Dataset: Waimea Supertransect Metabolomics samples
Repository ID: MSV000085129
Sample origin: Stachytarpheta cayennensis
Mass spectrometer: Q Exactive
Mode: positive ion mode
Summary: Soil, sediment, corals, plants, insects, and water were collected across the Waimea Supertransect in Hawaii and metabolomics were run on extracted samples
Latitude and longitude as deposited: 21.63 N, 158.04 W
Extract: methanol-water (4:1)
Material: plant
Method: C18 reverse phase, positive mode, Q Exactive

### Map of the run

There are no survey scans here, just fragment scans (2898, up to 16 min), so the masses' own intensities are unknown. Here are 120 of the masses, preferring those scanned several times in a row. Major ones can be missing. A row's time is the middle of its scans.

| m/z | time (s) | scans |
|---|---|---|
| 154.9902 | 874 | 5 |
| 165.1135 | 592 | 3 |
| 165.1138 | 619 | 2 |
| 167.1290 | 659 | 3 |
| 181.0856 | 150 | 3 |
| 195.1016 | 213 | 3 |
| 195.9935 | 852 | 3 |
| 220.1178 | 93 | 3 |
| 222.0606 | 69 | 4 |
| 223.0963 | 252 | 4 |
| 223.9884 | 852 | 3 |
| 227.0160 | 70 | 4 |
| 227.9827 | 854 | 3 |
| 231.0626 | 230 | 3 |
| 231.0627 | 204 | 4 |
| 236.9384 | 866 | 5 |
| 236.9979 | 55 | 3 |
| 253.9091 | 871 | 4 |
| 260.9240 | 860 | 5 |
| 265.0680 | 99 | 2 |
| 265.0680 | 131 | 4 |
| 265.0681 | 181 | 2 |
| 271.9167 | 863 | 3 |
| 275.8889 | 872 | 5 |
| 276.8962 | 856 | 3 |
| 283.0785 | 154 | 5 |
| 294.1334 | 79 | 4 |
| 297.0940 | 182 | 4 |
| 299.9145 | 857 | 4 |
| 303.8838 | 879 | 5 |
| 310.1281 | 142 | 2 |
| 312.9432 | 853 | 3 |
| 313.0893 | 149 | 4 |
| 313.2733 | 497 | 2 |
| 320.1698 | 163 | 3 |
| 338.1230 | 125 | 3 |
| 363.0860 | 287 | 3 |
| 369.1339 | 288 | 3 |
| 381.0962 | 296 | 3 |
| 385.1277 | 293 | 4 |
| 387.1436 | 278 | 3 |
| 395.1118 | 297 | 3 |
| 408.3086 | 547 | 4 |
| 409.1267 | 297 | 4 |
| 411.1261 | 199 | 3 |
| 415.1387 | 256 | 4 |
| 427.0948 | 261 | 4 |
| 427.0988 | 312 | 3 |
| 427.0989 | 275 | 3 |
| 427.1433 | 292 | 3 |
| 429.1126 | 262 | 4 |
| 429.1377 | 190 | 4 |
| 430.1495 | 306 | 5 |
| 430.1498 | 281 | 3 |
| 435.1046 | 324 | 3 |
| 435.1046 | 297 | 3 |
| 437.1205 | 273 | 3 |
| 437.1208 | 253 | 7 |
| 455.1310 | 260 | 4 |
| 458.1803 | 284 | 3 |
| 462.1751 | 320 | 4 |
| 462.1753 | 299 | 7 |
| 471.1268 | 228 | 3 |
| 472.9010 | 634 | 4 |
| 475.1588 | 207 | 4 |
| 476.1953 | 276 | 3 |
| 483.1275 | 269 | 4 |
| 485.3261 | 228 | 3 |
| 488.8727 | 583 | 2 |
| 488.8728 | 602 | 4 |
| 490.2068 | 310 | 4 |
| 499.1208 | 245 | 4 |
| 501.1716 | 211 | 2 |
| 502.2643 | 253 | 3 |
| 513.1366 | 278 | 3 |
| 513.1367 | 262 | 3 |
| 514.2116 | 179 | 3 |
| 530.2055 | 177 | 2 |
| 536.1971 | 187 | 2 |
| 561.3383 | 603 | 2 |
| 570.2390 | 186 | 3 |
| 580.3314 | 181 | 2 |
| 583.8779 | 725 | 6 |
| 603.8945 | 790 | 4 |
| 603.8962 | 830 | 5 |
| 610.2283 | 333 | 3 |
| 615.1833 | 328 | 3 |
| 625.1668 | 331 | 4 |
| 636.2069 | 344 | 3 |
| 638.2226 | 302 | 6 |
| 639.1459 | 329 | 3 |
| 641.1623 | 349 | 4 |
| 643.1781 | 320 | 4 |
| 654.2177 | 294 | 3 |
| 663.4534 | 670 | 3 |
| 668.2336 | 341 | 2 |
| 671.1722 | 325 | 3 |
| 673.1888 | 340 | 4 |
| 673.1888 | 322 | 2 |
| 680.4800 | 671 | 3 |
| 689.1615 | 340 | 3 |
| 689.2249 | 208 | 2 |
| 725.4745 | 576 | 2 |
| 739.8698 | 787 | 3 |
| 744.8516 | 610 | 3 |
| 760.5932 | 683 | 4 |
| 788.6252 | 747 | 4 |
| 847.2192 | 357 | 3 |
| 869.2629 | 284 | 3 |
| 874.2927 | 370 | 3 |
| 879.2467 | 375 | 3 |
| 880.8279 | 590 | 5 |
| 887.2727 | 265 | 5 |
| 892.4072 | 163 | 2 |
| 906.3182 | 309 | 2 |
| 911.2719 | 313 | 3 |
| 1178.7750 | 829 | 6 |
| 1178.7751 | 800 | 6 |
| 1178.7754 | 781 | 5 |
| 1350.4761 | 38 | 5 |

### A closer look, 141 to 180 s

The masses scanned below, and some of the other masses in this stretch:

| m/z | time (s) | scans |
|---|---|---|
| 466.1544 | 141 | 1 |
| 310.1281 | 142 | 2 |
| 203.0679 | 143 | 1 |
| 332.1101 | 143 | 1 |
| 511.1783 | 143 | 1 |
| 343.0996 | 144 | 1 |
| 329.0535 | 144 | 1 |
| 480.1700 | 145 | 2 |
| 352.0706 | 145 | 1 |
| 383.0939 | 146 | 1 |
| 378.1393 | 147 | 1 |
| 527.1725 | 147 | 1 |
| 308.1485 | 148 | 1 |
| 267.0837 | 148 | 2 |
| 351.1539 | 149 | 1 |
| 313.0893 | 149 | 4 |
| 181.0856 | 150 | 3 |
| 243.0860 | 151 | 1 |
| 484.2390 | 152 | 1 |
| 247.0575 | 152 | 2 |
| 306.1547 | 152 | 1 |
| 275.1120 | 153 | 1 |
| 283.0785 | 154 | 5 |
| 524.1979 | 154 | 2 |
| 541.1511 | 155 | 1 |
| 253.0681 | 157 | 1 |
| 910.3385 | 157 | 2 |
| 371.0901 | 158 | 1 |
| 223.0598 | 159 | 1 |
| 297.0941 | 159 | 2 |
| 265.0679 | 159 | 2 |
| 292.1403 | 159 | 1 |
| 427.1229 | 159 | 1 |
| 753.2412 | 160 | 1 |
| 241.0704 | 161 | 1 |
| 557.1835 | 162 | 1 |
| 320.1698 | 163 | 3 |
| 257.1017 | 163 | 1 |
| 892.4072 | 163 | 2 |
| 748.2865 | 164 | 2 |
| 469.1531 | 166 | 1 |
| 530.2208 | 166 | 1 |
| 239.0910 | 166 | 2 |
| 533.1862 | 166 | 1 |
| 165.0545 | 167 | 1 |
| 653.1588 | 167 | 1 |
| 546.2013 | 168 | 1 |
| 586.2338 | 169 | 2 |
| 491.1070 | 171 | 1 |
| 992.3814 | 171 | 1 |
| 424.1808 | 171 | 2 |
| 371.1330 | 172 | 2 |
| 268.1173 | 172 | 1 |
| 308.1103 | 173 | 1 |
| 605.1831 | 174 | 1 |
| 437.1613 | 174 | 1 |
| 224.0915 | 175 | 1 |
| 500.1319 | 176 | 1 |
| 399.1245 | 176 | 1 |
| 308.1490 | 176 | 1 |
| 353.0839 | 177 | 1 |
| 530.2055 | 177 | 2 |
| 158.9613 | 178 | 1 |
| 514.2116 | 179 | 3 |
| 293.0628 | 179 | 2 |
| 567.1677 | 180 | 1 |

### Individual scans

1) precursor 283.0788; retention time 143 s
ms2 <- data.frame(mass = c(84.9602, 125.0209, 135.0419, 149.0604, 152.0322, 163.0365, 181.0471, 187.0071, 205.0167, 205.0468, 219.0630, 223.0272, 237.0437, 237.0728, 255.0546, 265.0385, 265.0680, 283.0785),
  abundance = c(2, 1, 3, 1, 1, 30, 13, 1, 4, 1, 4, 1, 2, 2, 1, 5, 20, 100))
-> C11H16NaO7+; most likely C11H16O7 as [M+Na]+. No structure assigned. Confidence 0.98. Likely class: Prenol lipids.
Peak formulas, by exact mass: 135.0419: C6H8NaO2+ loss of C5H8O5; 163.0365: C7H8NaO3+ loss of C4H8O4; 181.0471: C7H10NaO4+ loss of C4H6O3; 205.0468: C9H10NaO4+ loss of C2H6O3; 219.0630: C10H12NaO4+ loss of CH2O2 + H2O; 265.0680: C11H14NaO6+ loss of H2O; 283.0785: C11H16NaO7+ (precursor)

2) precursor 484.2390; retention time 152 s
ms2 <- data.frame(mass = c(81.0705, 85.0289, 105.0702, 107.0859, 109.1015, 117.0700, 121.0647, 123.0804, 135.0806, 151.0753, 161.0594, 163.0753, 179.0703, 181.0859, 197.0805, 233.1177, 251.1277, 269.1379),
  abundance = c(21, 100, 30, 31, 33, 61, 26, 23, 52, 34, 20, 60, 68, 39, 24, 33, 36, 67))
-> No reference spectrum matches. No formula scored well. Small ions: 135.0806 C9H11O+, 123.0804 C8H11O+, 121.0647 C8H9O+, 117.0700 C9H9+, 109.1015 C8H13+, 107.0859 C8H11+, 105.0702 C8H9+, 85.0289 C4H5O2+, 81.0705 C6H9+.

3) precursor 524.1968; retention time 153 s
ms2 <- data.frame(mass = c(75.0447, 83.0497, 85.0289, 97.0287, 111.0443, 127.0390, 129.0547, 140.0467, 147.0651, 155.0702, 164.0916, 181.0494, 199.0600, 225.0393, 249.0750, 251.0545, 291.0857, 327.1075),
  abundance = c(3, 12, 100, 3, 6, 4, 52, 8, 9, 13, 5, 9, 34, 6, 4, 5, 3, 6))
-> C21H34NO14+; most likely C21H30O14 as [M+NH4]+. No structure assigned. Confidence 1.00. Likely class: Tannins.
Peak formulas, by exact mass: 83.0497: C5H7O+; 85.0289: C4H5O2+; 111.0443: C6H7O2+; 129.0547: C6H9O3+; 147.0651: C6H11O4+; 155.0702: C8H11O3+; 164.0916: C6H14NO4+; 181.0494: C9H9O4+; 199.0600: C9H11O5+; 225.0393: C10H9O6+; 327.1075: C15H19O8+ loss of C6H15NO6

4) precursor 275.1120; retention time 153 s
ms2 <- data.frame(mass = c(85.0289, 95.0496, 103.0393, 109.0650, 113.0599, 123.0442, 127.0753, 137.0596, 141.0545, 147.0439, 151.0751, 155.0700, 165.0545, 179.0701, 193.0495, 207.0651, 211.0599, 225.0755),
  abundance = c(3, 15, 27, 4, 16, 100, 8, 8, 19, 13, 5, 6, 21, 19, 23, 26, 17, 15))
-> C12H19O7+; most likely C12H18O7 as [M+H]+. No structure assigned. Confidence 0.98.
Peak formulas, by exact mass: 95.0496: C6H7O+ loss of C6H12O6; 103.0393: C4H7O3+ loss of C8H12O4; 109.0650: C7H9O+ loss of C5H10O6; 113.0599: C6H9O2+ loss of C6H10O5; 123.0442: C7H7O2+ loss of C5H12O5; 127.0753: C7H11O2+ loss of C5H8O5; 137.0596: C8H9O2+ loss of C4H10O5; 141.0545: C7H9O3+ loss of C5H10O4; 147.0439: C9H7O2+; 151.0751: C9H11O2+ loss of C3H8O5; 155.0700: C8H11O3+ loss of C4H8O4; 165.0545: C9H9O3+; 179.0701: C10H11O3+; 193.0495: C10H9O4+; 207.0651: C11H11O4+; 211.0599: C10H11O5+; 225.0755: C11H13O5+

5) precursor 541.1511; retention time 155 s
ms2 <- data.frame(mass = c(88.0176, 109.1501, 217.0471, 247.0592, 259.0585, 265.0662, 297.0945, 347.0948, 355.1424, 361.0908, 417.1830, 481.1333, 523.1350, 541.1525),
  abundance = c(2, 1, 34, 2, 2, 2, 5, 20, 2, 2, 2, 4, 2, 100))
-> C22H30NaO14+; most likely C22H30O14 as [M+Na]+. No structure assigned. Confidence 0.97.
Peak formulas, by exact mass: 217.0471: C10H10NaO4+; 247.0592: C11H12NaO5+; 259.0585: C12H12NaO5+; 297.0945: C12H18NaO7+; 347.0948: C12H20NaO10+ loss of C10H10O4; 361.0908: C16H18NaO8+ loss of C6H12O6; 481.1333: C20H26NaO12+ loss of C2H4O2; 541.1525: C22H30NaO14+ (precursor)

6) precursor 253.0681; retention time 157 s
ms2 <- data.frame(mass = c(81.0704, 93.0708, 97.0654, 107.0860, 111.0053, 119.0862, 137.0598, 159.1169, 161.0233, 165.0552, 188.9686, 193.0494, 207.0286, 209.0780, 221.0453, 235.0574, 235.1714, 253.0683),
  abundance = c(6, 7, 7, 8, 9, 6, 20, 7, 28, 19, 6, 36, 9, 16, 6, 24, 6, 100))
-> C10H14NaO6+; most likely C10H14O6 as [M+Na]+. No structure assigned. Confidence 0.91.
Peak formulas, by exact mass: 81.0704: C6H9+ loss of C4H5NaO6; 93.0708: C7H9+ loss of C3H5NaO6; 97.0654: C6H9O+ loss of C4H5NaO5; 107.0860: C8H11+ loss of C2H3NaO6; 111.0053: C3H4NaO3+ loss of C7H10O3; 137.0598: C8H9O2+ loss of C2H5NaO4; 161.0233: C9H5O3+; 165.0552: C9H9O3+; 193.0494: C10H9O4+; 209.0780: C9H14NaO4+ loss of CO2; 235.0574: C10H12NaO5+ loss of H2O; 253.0683: C10H14NaO6+ (precursor)

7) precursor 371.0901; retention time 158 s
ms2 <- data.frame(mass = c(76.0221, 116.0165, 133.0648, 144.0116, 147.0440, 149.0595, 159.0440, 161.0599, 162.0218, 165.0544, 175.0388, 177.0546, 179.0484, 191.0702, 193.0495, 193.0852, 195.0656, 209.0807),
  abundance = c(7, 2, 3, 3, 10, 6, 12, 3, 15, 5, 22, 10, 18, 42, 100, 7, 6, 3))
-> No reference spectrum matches. Formula candidates: C18H16ClN4O3+ 0.15; C17H16N4O4P+ 0.10.

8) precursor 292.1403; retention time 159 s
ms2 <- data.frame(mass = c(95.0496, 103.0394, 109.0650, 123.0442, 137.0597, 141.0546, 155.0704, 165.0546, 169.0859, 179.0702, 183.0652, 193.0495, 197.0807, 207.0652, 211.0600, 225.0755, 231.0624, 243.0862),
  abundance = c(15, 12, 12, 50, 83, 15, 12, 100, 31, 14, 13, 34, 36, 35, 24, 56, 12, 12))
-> C12H22NO7+; most likely C12H18O7 as [M+NH4]+. No structure assigned. Confidence 0.96.
Ranked candidates for C12H18O7 [M+NH4]+: COC(=O)C1C(OC)OC(O)C2C(C)OC(=O)CC12, p=0.10; something else, p=0.90
Peak formulas, by exact mass: 95.0496: C6H7O+ loss of C6H15NO6; 103.0394: C4H7O3+ loss of C8H15NO4; 109.0650: C7H9O+ loss of C5H13NO6; 123.0442: C7H7O2+; 137.0597: C8H9O2+; 141.0546: C7H9O3+ loss of C5H13NO4; 155.0704: C8H11O3+ loss of C4H11NO4; 165.0546: C9H9O3+; 169.0859: C9H13O3+ loss of C3H9NO4; 179.0702: C10H11O3+; 183.0652: C9H11O4+; 193.0495: C10H9O4+; 197.0807: C10H13O4+; 207.0652: C11H11O4+; 211.0600: C10H11O5+; 225.0755: C11H13O5+; 243.0862: C11H15O6+

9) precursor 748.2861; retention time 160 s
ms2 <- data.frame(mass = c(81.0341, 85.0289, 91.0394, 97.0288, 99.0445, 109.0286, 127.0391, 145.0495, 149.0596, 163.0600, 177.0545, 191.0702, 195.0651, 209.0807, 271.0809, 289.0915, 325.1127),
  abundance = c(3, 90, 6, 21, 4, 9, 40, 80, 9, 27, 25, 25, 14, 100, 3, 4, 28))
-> C29H50NO21+; most likely C29H46O21 as [M+NH4]+. No structure assigned. Confidence 0.99. Likely class: Prenol lipids.
Ranked candidates for C29H46O21 [M+NH4]+: COC(=O)C1=COC(OC2OC(COC3OC(CO)C(O)C(O)C3O)C(O)C(O)C2OC2OC(CO)C(O)C(O)C2O)C2C1C(O)CC2(C)O (in silico), p=0.06; COC(=O)C1=COC(OC2OC(COC3OC(COC4OC(CO)C(O)C(O)C4O)C(O)C(O)C3O)C(O)C(O)C2O)C2C1C(O)CC2(C)O (in silico), p=0.04; COC(=O)C1=COC(OC2OC(COC3OC(CO)C(O)C(O)C3OC3OC(CO)C(O)C(O)C3O)C(O)C(O)C2O)C2C1C(O)CC2(C)O (in silico), p=0.03; something else, p=0.87
Peak formulas, by exact mass: 85.0289: C4H5O2+; 91.0394: C3H7O3+; 97.0288: C5H5O2+; 109.0286: C6H5O2+; 127.0391: C6H7O3+; 145.0495: C6H9O4+; 149.0596: C9H9O2+; 163.0600: C6H11O5+; 177.0545: C10H9O3+; 191.0702: C11H11O3+; 195.0651: C10H11O4+; 209.0807: C11H13O4+

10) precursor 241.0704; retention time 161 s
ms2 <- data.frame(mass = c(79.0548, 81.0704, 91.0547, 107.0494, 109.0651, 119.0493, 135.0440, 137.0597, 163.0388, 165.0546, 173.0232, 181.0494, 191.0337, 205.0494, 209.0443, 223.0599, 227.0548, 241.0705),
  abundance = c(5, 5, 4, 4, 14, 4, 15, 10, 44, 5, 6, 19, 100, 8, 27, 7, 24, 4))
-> C11H13O6+; most likely C11H12O6 as [M+H]+. No structure assigned. Confidence 0.94.
Peak formulas, by exact mass: 79.0548: C6H7+ loss of C5H6O6; 81.0704: C6H9+ loss of C5H4O6; 109.0651: C7H9O+ loss of C4H4O5; 119.0493: C8H7O+ loss of C3H6O5; 135.0440: C8H7O2+ loss of C3H6O4; 137.0597: C8H9O2+ loss of C3H4O4; 163.0388: C9H7O3+ loss of C2H6O3; 165.0546: C9H9O3+ loss of C2H4O3; 181.0494: C9H9O4+ loss of C2H4O2; 191.0337: C10H7O4+; 205.0494: C11H9O4+ loss of 2 H2O; 209.0443: C10H9O5+ loss of CH4O; 223.0599: C11H11O5+ loss of H2O; 227.0548: C10H11O6+ loss of CH2; 241.0705: C11H13O6+ (precursor)

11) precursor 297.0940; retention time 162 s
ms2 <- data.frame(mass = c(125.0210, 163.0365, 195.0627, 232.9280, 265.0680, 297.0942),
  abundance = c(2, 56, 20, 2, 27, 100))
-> C12H18NaO7+; most likely C12H18O7 as [M+Na]+. No structure assigned. Confidence 0.99.
Peak formulas, by exact mass: 163.0365: C7H8NaO3+ loss of C5H10O4; 195.0627: C8H12NaO4+ loss of C4H6O3; 265.0680: C11H14NaO6+ loss of CH4O; 297.0942: C12H18NaO7+ (precursor)

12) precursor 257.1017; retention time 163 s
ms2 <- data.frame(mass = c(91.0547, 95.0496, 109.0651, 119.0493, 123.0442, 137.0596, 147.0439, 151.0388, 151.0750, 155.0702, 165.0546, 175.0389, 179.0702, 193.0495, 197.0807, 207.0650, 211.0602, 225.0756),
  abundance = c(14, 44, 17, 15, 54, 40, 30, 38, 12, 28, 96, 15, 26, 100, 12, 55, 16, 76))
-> C12H17O6+; most likely C12H16O6 as [M+H]+. No structure assigned. Confidence 0.86.
Peak formulas, by exact mass: 91.0547: C7H7+ loss of C5H10O6; 95.0496: C6H7O+ loss of C6H10O5; 109.0651: C7H9O+ loss of C5H8O5; 119.0493: C8H7O+ loss of C4H10O5; 123.0442: C7H7O2+ loss of C5H10O4; 137.0596: C8H9O2+ loss of C4H8O4; 147.0439: C9H7O2+; 151.0388: C8H7O3+ loss of C4H10O3; 151.0750: C9H11O2+ loss of C3H6O4; 155.0702: C8H11O3+ loss of C4H6O3; 165.0546: C9H9O3+ loss of C3H8O3; 175.0389: C10H7O3+; 179.0702: C10H11O3+ loss of C2H6O3; 193.0495: C10H9O4+; 197.0807: C10H13O4+ loss of C2H4O2; 207.0650: C11H11O4+; 211.0602: C10H11O5+ loss of C2H6O; 225.0756: C11H13O5+ loss of CH4O

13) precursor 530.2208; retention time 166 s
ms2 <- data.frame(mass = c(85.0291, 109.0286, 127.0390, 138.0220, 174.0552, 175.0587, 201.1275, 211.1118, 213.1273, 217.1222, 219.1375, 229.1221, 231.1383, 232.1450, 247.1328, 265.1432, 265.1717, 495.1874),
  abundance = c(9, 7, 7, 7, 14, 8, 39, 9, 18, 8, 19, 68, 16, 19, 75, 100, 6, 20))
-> C24H36NO12+; most likely C24H32O12 as [M+NH4]+. No structure assigned. Confidence 0.96.
Peak formulas, by exact mass: 85.0291: C4H5O2+; 109.0286: C6H5O2+; 127.0390: C6H7O3+; 174.0552: C10H8NO2+; 201.1275: C14H17O+; 211.1118: C15H15O+; 213.1273: C15H17O+; 217.1222: C14H17O2+; 219.1375: C14H19O2+; 229.1221: C15H17O2+; 231.1383: C15H19O2+; 247.1328: C15H19O3+; 265.1432: C15H21O4+; 495.1874: C24H31O11+ loss of H2O + NH3

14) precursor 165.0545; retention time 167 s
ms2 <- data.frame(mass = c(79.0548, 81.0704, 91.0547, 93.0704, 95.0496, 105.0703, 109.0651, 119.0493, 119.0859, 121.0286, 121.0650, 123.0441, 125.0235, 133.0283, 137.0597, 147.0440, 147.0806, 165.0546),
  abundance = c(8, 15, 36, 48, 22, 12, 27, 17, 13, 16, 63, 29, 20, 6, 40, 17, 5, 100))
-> The ion is C9H9O3+. May be an in-source fragment. Confidence 1.00.
Peak formulas, by exact mass: 79.0548: C6H7+ loss of C3H2O3; 81.0704: C6H9+ loss of C3O3; 91.0547: C7H7+ loss of C2H2O3; 93.0704: C7H9+ loss of C2O3; 95.0496: C6H7O+ loss of C3H2O2; 109.0651: C7H9O+ loss of C2O2; 119.0493: C8H7O+ loss of CH2O2; 121.0286: C7H5O2+ loss of C2H4O; 121.0650: C8H9O+ loss of CO2; 123.0441: C7H7O2+ loss of C2H2O; 125.0235: C6H5O3+ loss of C3H4; 133.0283: C8H5O2+ loss of CH4O; 137.0597: C8H9O2+ loss of CO; 147.0440: C9H7O2+ loss of H2O; 165.0546: C9H9O3+ (precursor)

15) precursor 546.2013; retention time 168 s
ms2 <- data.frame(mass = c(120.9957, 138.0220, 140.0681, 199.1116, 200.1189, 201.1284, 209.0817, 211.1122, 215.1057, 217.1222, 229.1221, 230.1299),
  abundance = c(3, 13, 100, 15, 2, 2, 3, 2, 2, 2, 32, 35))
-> Formula only (level 4): C26H24FN9O4, [M+H]+.

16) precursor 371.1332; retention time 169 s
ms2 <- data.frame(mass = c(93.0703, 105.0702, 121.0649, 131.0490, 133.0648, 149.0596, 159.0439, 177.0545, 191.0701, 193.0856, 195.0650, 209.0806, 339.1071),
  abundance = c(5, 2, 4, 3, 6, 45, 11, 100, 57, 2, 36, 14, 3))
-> The ion is C17H23O9+. Confidence 0.99.
Peak formulas, by exact mass: 93.0703: C7H9+; 121.0649: C8H9O+; 133.0648: C9H9O+; 149.0596: C9H9O2+; 159.0439: C10H7O2+; 177.0545: C10H9O3+ loss of C7H14O6; 191.0701: C11H11O3+ loss of C6H12O6; 195.0650: C10H11O4+ loss of C7H12O5; 209.0806: C11H13O4+ loss of C6H10O5

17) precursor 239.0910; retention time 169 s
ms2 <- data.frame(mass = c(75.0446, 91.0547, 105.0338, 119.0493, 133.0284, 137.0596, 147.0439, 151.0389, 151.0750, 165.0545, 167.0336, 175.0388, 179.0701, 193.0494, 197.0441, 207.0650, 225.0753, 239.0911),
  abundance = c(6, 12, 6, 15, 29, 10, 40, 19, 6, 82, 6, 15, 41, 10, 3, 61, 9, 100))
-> Appears at about the same time as scan 12, and the two masses fit one molecule, C12H16O6, as [M+H]+ there and [M+H-H2O]+ here. The ion is then C12H15O5+.
Peak formulas, by exact mass: 75.0446: C3H7O2+ loss of C9H8O3; 91.0547: C7H7+ loss of C5H8O5; 105.0338: C7H5O+ loss of C5H10O4; 119.0493: C8H7O+ loss of C4H8O4; 133.0284: C8H5O2+ loss of C4H10O3; 137.0596: C8H9O2+ loss of C4H6O3; 147.0439: C9H7O2+ loss of C3H8O3; 151.0389: C8H7O3+ loss of C4H8O2; 151.0750: C9H11O2+ loss of C3H4O3; 165.0545: C9H9O3+ loss of C3H6O2; 167.0336: C8H7O4+ loss of C4H8O; 175.0388: C10H7O3+; 179.0701: C10H11O3+ loss of C2H4O2; 193.0494: C10H9O4+ loss of C2H6O; 197.0441: C9H9O5+ loss of C3H6; 207.0650: C11H11O4+ loss of CH4O; 225.0753: C11H13O5+ loss of CH2; 239.0911: C12H15O5+ (precursor)

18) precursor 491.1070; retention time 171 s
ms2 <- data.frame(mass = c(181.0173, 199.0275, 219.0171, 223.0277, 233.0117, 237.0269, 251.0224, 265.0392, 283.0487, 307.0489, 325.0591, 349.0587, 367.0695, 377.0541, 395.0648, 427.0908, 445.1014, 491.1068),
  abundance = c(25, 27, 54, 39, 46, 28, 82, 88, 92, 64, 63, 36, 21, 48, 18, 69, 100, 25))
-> Likely metal adduct ion. Confidence 0.52.

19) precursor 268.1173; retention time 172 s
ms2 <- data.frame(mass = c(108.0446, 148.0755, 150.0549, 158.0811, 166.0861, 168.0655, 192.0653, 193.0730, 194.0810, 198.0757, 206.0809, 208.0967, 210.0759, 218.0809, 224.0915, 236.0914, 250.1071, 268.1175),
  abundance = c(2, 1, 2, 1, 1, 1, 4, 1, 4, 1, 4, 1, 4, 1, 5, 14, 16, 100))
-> The ion is C13H18NO5+. Confidence 1.00.
Peak formulas, by exact mass: 108.0446: C6H6NO+ loss of C7H12O4; 148.0755: C9H10NO+ loss of C4H8O4; 150.0549: C8H8NO2+ loss of C5H10O3; 158.0811: C7H12NO3+ loss of C6H6O2; 166.0861: C9H12NO2+ loss of C4H6O3; 168.0655: C8H10NO3+ loss of C5H8O2; 192.0653: C10H10NO3+ loss of C3H8O2; 194.0810: C10H12NO3+ loss of C3H6O2; 198.0757: C9H12NO4+ loss of C4H6O; 206.0809: C11H12NO3+ loss of C2H6O2; 208.0967: C11H14NO3+ loss of C2H4O2; 210.0759: C10H12NO4+ loss of C3H6O; 218.0809: C12H12NO3+; 224.0915: C11H14NO4+ loss of C2H4O; 236.0914: C12H14NO4+ loss of CH4O; 250.1071: C13H16NO4+ loss of H2O; 268.1175: C13H18NO5+ (precursor)

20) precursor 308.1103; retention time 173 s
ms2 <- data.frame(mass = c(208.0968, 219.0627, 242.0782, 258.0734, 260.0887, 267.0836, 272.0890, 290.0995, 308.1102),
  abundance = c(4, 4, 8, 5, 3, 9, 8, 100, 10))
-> Likely calcium adduct ion: CaC7H23N3O6Na+. Confidence 0.51.

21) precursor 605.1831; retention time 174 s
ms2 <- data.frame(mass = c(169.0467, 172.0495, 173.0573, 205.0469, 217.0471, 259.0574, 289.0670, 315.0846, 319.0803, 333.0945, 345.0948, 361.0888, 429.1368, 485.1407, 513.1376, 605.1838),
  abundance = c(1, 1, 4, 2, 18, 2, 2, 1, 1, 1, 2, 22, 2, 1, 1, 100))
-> C27H34NaO14+; most likely C27H34O14 as [M+Na]+. No structure assigned. Confidence 0.72.
Peak formulas, by exact mass: 173.0573: C9H10NaO2+; 205.0469: C9H10NaO4+; 217.0471: C10H10NaO4+; 259.0574: C12H12NaO5+; 345.0948: C16H18NaO7+; 429.1368: C17H26NaO11+ loss of C10H8O3; 513.1376: C24H26NaO11+ loss of C3H8O3; 605.1838: C27H34NaO14+ (precursor)

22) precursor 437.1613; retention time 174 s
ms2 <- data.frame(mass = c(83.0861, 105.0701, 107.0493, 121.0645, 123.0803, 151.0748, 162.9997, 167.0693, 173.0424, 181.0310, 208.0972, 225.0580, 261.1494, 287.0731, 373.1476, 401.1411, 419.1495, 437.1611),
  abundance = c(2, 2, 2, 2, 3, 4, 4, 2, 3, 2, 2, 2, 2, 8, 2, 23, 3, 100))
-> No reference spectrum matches. No formula scored well. Losses from the precursor: 2 H2O to 401.1411. Small ions: 123.0803 C8H11O+, 107.0493 C7H7O+, 105.0701 C8H9+, 83.0861 C6H11+.

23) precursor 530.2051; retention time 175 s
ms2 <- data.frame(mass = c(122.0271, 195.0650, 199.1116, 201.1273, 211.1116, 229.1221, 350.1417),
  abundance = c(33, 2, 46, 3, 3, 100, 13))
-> C24H36NO10S+; most likely C24H35NO10S as [M+H]+. No structure assigned. Confidence 0.86. Likely class: Organooxygen compounds.
Peak formulas, by exact mass: 122.0271: C3H8NO2S+; 199.1116: C14H15O+; 229.1221: C15H17O2+

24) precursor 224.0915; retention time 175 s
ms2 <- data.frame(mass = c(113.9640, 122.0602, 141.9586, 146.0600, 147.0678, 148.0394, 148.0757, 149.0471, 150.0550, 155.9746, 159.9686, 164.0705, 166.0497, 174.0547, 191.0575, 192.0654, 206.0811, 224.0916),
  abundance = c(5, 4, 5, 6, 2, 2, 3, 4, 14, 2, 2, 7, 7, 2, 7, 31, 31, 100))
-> The ion is C11H14NO4+. Confidence 0.99.
Peak formulas, by exact mass: 122.0602: C7H8NO+ loss of C4H6O3; 146.0600: C9H8NO+ loss of C2H6O3; 148.0394: C8H6NO2+ loss of C3H8O2; 148.0757: C9H10NO+ loss of C2H4O3; 149.0471: C8H7NO2+•; 150.0550: C8H8NO2+ loss of C3H6O2; 164.0705: C9H10NO2+ loss of C2H4O2; 166.0497: C8H8NO3+ loss of C3H6O; 174.0547: C10H8NO2+; 191.0575: C10H9NO3+•; 192.0654: C10H10NO3+ loss of CH4O; 206.0811: C11H12NO3+ loss of H2O; 224.0916: C11H14NO4+ (precursor)

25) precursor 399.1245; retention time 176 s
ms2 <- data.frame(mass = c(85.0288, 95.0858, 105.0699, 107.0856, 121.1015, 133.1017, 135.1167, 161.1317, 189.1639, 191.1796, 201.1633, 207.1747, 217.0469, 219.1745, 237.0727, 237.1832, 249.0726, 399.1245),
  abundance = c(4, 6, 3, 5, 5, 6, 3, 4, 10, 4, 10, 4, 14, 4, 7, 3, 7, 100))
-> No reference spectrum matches. No formula scored well. Losses from the precursor: C6H10O5 to 237.0727. Small ions: 133.1017 C10H13+, 121.1015 C9H13+, 107.0856 C8H11+, 105.0699 C8H9+, 95.0858 C7H11+, 85.0288 C4H5O2+.

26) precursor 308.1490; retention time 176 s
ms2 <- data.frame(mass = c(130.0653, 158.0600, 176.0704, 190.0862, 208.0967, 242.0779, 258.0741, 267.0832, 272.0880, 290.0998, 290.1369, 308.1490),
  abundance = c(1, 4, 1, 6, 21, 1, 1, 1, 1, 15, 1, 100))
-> Ion formula probably C16H22NO5+. Confidence 0.50.
Ranked candidates for C16H21NO5 [M+H]+: CC=C(C)C(=O)OCC1=CCC2C(C(=O)OC)=CNC(O)C12 (in silico), p=0.10; something else, p=0.90
Peak formulas, by exact mass: 158.0600: C10H8NO+ loss of C6H14O4; 190.0862: C11H12NO2+ loss of C5H10O3; 208.0967: C11H14NO3+ loss of C5H8O2; 308.1490: C16H22NO5+ (precursor)

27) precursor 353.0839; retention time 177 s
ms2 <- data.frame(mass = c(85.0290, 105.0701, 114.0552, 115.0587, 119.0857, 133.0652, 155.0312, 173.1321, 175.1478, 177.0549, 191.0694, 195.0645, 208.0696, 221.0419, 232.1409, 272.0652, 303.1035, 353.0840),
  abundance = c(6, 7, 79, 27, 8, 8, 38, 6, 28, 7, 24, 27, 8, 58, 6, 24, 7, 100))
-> The ion is C14H18NaO9+. This scan alone may not settle the call.

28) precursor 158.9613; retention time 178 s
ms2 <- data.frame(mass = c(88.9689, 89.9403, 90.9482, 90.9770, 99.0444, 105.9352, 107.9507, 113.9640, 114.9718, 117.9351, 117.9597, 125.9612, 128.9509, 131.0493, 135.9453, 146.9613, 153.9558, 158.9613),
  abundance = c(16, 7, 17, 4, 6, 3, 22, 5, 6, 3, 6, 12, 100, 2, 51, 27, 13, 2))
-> Likely salt cluster ion. Confidence 0.80.

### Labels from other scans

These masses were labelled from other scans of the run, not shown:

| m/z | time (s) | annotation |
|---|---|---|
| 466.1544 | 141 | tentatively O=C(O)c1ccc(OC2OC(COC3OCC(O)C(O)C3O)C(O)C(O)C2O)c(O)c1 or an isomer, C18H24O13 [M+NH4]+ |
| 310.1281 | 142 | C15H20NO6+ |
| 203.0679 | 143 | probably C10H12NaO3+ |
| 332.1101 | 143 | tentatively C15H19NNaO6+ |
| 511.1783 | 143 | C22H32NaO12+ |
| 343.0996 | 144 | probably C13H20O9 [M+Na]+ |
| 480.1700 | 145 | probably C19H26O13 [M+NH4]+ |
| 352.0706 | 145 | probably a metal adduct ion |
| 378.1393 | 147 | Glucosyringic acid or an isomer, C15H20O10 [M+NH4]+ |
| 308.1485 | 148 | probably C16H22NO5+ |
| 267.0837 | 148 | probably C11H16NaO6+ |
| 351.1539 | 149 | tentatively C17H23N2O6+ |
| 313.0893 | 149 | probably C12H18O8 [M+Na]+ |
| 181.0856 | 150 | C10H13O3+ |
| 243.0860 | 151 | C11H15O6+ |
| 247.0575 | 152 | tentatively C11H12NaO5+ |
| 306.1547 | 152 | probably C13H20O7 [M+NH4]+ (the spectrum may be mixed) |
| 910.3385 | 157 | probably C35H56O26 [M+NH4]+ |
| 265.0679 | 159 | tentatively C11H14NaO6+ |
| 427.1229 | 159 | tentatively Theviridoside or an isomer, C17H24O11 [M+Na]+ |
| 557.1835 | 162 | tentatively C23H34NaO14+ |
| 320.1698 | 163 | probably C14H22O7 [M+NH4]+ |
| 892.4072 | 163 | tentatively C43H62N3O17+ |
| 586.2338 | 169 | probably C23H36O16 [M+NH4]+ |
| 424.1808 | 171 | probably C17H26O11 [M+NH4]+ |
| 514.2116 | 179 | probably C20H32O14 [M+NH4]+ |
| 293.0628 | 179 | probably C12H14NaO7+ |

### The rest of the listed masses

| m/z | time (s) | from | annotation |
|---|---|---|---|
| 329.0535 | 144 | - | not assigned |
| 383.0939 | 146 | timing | probably [M+Na]+ of the molecule that gives 378.1393 (Glucosyringic acid or an isomer) |
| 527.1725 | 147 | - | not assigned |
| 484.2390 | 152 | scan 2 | not assigned |
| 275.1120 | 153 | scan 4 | probably C12H18O7 [M+H]+ |
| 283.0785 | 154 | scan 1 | probably C11H16O7 [M+Na]+ |
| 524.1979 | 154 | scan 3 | probably C21H30O14 [M+NH4]+ |
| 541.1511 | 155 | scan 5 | probably C22H30O14 [M+Na]+ |
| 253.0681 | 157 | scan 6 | probably C10H14O6 [M+Na]+ |
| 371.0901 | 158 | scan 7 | not assigned |
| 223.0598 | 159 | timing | probably [M+H-H2O]+ of the molecule that gives 241.0704 (C11H12O6) |
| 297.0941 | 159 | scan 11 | probably C12H18O7 [M+Na]+ |
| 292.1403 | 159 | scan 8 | probably C12H18O7 [M+NH4]+ |
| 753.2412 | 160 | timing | probably [M+Na]+ of the molecule that gives 748.2865 (C29H46O21) |
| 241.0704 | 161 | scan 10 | probably C11H12O6 [M+H]+ |
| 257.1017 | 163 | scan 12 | probably C12H16O6 [M+H]+ |
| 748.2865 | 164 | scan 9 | probably C29H46O21 [M+NH4]+ |
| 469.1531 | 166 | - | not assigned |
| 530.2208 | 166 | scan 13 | probably C24H32O12 [M+NH4]+ |
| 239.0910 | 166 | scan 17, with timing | probably [M+H-H2O]+ of the molecule that gives 257.1017 (C12H16O6) |
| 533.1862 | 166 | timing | probably [M+H-2H2O]+ of the molecule that gives 586.2338 (C23H36O16) |
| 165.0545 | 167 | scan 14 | C9H9O3+ |
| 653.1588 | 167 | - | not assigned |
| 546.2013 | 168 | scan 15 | probably C26H24FN9O4 [M+H]+ |
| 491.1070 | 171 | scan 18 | probably a metal adduct ion |
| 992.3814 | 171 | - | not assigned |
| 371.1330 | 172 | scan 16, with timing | probably [M+H-2H2O]+ of the molecule that gives 424.1808 (C17H26O11) |
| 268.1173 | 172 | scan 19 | C13H18NO5+ |
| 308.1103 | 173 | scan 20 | probably a calcium adduct ion |
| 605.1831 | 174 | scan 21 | probably C27H34O14 [M+Na]+ |
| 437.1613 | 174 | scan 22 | not assigned |
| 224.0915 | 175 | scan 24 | C11H14NO4+ |
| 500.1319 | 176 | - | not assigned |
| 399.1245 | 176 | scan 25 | not assigned |
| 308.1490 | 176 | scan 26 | tentatively C16H22NO5+ |
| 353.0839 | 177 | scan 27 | probably C14H18NaO9+ |
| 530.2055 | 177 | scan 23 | probably C24H35NO10S [M+H]+ |
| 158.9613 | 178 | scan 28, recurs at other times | probably a salt cluster ion (perhaps background, or a peak's tail) |
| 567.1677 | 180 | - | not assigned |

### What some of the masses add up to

- At 147 s, 2 masses probably come from one molecule, Glucosyringic acid or an isomer (C15H20O10): 378.1393 [M+NH4]+ and 383.0939 [M+Na]+.
- At 161 s, 2 masses probably come from one molecule, C11H12O6: 241.0704 [M+H]+ and 223.0598 [M+H-H2O]+.
- At 163 s, 2 masses probably come from one molecule, C12H16O6: 257.1017 [M+H]+ and 239.0910 [M+H-H2O]+.
- At 164 s, 2 masses probably come from one molecule, C29H46O21: 748.2865 [M+NH4]+ and 753.2412 [M+Na]+.
- At 169 s, 2 masses probably come from one molecule, C23H36O16: 586.2338 [M+NH4]+ and 533.1862 [M+H-2H2O]+.
- At 171 s, 2 masses probably come from one molecule, C17H26O11: 424.1808 [M+NH4]+ and 371.1330 [M+H-2H2O]+.